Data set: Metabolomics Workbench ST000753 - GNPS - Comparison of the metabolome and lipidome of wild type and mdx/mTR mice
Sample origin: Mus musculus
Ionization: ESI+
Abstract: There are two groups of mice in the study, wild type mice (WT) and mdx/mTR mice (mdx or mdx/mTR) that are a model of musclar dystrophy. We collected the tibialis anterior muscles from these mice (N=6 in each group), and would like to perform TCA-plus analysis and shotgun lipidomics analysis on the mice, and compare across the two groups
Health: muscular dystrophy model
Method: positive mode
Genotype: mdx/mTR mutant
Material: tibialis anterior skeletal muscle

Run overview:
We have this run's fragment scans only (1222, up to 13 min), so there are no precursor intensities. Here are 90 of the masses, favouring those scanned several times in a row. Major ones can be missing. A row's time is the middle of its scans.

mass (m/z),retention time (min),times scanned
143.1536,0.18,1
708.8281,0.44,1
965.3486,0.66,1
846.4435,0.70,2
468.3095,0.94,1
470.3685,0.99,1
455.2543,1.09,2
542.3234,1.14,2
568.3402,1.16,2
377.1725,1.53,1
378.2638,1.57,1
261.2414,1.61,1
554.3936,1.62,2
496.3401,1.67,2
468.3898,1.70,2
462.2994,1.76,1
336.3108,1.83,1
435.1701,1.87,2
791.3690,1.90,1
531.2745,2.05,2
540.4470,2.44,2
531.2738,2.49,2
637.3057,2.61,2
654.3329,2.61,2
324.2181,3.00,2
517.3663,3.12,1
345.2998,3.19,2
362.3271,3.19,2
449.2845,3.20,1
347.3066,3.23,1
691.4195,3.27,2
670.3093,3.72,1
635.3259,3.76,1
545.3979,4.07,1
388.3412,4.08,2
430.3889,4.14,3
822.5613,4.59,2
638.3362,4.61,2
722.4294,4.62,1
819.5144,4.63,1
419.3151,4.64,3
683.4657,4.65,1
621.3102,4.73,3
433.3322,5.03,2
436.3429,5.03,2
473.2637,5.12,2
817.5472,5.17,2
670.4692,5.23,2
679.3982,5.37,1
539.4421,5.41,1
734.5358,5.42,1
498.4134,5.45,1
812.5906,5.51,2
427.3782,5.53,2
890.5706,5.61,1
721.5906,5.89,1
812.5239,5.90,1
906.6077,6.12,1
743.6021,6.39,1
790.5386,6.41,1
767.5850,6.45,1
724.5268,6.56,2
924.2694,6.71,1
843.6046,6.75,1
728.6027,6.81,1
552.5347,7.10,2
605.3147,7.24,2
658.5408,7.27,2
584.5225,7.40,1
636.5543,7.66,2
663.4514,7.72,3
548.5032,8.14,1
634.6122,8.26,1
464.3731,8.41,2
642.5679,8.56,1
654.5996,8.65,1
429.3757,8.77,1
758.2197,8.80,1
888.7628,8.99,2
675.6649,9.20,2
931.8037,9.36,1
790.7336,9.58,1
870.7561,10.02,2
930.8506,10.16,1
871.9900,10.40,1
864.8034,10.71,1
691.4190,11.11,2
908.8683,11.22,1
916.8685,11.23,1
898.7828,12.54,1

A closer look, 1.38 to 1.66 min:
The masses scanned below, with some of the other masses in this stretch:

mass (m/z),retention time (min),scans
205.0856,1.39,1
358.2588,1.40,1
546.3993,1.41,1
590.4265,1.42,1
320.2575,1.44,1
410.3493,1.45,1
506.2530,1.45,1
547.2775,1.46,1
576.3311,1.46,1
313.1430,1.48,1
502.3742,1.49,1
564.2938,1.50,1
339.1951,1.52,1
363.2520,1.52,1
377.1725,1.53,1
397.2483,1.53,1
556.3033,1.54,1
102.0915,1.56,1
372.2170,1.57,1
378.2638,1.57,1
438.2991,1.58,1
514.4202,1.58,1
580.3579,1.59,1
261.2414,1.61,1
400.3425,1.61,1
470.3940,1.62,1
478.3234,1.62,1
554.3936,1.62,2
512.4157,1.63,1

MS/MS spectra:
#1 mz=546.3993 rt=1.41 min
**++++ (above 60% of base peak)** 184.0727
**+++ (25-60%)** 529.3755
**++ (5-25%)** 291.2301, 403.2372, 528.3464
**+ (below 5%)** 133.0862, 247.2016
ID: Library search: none. No formula scored well.

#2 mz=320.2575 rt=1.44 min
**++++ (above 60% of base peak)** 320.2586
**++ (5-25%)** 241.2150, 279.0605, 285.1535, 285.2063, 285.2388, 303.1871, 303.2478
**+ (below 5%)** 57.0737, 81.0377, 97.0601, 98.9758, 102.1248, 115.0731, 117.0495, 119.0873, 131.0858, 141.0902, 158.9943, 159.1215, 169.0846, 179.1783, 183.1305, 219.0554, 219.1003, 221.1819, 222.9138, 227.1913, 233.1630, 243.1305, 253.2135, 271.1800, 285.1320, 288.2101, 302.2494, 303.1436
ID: Best ion formula, uncertain: C20H34NO2+.

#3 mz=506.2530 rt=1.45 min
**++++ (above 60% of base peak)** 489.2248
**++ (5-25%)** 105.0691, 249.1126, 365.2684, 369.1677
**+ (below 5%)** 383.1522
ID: Best ion formula, uncertain: C30H36NO6+. (p = 0.57).
Peak assignments:
  m/z 105.0691 C8H9+
  m/z 249.1126 C14H17O4+
  m/z 369.1677 C22H25O5+
  m/z 489.2248 C30H33O6+

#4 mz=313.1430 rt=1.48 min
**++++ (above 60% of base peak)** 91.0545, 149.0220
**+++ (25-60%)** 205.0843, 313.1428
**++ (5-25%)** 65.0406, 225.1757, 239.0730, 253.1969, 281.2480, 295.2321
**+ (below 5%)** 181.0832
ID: Likely Benzyl butyl phthalate, CCCCOC(=O)c1ccccc1C(=O)OCc1ccccc1 or a close isomer (C19H20O4, [M+H]+). (p = 0.78). Class: Benzene and substituted derivatives.
Peak assignments:
  m/z 91.0545 C7H7+
  m/z 149.0220 C8H5O3+
  m/z 205.0843 C12H13O3+
  m/z 313.1428 C19H21O4+ (precursor)
Possible structures for C19H20O4 [M+H]+ (probability):
  Benzyl butyl phthalate, CCCCOC(=O)c1ccccc1C(=O)OCc1ccccc1 (43%)
  none of these (57%)

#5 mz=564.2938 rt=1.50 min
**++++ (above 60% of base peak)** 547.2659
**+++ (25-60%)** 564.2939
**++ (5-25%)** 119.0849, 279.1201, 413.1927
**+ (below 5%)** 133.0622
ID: Best ion formula, uncertain: C33H42NO7+. (p = 0.57).
Peak assignments:
  m/z 119.0849 C9H11+
  m/z 279.1201 C15H19O5+
  m/z 413.1927 C24H29O6+
  m/z 547.2659 C33H39O7+
  m/z 564.2939 C33H42NO7+ (precursor)

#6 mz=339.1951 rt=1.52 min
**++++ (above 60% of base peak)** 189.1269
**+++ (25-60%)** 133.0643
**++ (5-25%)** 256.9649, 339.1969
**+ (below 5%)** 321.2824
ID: Composition C22H27O3+; not identified further. (p = 0.99).
Peak assignments:
  m/z 133.0643 C9H9O+
  m/z 189.1269 C13H17O+
  m/z 339.1969 C22H27O3+ (precursor)

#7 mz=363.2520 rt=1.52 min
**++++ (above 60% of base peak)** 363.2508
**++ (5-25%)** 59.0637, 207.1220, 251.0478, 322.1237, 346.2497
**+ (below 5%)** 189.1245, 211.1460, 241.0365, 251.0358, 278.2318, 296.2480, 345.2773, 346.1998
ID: Best ion formula, uncertain: C20H36NaO4+. This ion alone may not settle the call.

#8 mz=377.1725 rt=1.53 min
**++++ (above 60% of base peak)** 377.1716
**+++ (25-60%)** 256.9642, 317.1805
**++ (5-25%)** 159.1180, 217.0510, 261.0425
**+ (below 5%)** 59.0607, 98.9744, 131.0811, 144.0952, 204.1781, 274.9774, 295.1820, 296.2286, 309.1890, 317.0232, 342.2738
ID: Composition C22H26NaO4+; not identified further. This ion alone may not settle the call.

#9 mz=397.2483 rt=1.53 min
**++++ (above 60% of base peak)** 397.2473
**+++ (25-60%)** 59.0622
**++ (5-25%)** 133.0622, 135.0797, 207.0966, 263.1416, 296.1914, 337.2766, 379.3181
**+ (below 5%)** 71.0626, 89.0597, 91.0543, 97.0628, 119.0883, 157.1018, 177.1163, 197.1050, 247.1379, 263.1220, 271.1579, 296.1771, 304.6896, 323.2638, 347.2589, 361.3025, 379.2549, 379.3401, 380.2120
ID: Best ion formula, uncertain: C24H33N2O3+.

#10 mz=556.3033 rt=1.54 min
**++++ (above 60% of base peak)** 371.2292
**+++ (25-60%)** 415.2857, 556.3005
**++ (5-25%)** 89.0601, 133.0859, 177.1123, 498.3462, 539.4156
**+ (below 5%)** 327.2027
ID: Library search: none. No formula scored well. Mass differences fit C2H8NO4P to 415.2857. Small ions: 89.0601 C4H9O2+.

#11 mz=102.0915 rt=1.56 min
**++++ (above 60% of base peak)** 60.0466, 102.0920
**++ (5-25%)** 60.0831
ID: Best ion formula, uncertain: C5H12NO+.

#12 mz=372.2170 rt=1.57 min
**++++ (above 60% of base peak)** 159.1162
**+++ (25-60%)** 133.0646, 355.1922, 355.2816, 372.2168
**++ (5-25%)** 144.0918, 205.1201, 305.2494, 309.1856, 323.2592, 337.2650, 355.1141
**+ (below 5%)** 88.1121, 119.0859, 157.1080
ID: Best ion formula, uncertain: C22H30NO4+. This scan alone may not settle the call. (p = 0.74).
Peak assignments:
  m/z 88.1121 C5H14N+
  m/z 119.0859 C9H11+
  m/z 133.0646 C9H9O+
  m/z 159.1162 C12H15+
  m/z 309.1856 C21H25O2+
  m/z 355.1922 C22H27O4+
  m/z 372.2168 C22H30NO4+ (precursor)

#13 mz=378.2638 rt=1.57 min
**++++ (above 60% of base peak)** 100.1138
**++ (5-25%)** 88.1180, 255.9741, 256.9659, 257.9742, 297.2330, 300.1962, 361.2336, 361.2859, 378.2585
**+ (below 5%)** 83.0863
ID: Best ion formula, uncertain: C22H36NO4+. This scan alone may not settle the call.

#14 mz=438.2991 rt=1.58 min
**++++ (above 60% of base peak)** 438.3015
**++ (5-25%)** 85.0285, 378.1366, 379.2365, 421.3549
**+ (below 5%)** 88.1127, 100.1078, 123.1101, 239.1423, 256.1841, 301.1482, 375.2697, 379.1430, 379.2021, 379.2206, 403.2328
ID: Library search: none. No formula scored well. Small ions: 88.1127 C5H14N+, 85.0285 C4H5O2+.

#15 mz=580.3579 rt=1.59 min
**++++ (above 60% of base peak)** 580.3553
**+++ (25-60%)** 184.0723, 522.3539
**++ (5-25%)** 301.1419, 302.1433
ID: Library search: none. Candidate ion formulas, none certain: C28H55NO9P+, score 0.12.

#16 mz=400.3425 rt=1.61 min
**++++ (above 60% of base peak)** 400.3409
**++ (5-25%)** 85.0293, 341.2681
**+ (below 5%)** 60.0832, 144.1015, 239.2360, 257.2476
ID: Composition C23H46NO4+; not identified further. (p = 1.00). Class: Fatty Acyls.
Peak assignments:
  m/z 85.0293 C4H5O2+
  m/z 144.1015 C7H14NO2+
  m/z 239.2360 C16H31O+
  m/z 257.2476 C16H33O2+
  m/z 341.2681 C20H37O4+
  m/z 400.3409 C23H46NO4+ (precursor)

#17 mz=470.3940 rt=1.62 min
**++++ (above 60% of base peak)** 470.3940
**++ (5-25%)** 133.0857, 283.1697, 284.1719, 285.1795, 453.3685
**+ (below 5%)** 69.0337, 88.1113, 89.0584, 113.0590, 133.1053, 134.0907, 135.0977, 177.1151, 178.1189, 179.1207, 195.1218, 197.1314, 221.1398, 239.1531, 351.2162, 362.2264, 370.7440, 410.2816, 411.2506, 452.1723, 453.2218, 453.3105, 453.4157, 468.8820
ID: Best ion formula, uncertain: C24H54NO7+. What was isolated is the M+2 isotope of that ion.

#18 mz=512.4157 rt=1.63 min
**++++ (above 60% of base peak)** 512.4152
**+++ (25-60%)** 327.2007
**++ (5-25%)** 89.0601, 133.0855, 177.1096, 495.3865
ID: Ion C26H58NO8+, likely [M+NH4]+ of C26H54O8; structure open. (p = 0.97). Class: Organooxygen compounds.
Peak assignments:
  m/z 89.0601 C4H9O2+
  m/z 133.0855 C6H13O3+
  m/z 327.2007 C14H31O8+
  m/z 495.3865 C26H55O8+
  m/z 512.4152 C26H58NO8+ (precursor)
Possible structures for C26H54O8 [M+NH4]+ (probability):
  Dodecylheptaglycol, CCCCCCCCCCCCOCCOCCOCCOCCOCCOCCOCCO (18%)
  CCCCCCCCCCC(C)OCCOCCOCCOCCOCCOCCOCCO (in silico) (7%)
  CCCCCCCC(CCCC)OCCOCCOCCOCCOCCOCCOCCO (6%)
  none of these (69%)

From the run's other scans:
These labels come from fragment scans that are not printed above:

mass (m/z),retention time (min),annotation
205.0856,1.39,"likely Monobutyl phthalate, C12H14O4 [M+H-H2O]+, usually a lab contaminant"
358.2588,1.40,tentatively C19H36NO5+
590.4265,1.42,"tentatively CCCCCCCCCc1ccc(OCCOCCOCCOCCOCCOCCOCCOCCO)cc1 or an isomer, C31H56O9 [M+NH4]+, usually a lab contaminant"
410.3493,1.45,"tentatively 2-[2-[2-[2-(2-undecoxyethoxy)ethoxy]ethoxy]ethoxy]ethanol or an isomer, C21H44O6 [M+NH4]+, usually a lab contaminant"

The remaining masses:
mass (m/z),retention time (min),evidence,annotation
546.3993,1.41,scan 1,unknown
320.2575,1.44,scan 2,tentatively C20H34NO2+
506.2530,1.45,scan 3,tentatively C30H36NO6+
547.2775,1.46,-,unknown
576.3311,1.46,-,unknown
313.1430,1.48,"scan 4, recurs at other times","likely Benzyl butyl phthalate or an isomer, C19H20O4 [M+H]+, usually a lab contaminant (perhaps background, or a peak's tail)"
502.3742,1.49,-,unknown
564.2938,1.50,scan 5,tentatively C33H42NO7+
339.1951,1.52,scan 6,C22H27O3+
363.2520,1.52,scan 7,tentatively C20H36NaO4+
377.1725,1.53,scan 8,probably C22H26NaO4+
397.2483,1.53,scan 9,tentatively C24H33N2O3+
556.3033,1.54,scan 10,unknown
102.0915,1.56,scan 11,tentatively C5H12NO+
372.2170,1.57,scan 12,tentatively C22H30NO4+
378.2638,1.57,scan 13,tentatively C22H36NO4+
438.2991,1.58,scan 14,unknown
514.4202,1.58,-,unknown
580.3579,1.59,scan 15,unknown
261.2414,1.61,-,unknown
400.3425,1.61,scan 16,C23H46NO4+
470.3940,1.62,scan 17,perhaps an isotope peak of C24H54NO7+
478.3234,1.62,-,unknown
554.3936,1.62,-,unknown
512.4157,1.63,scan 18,"probably C26H54O8 [M+NH4]+, in a PEG-type series, so probably a contaminant"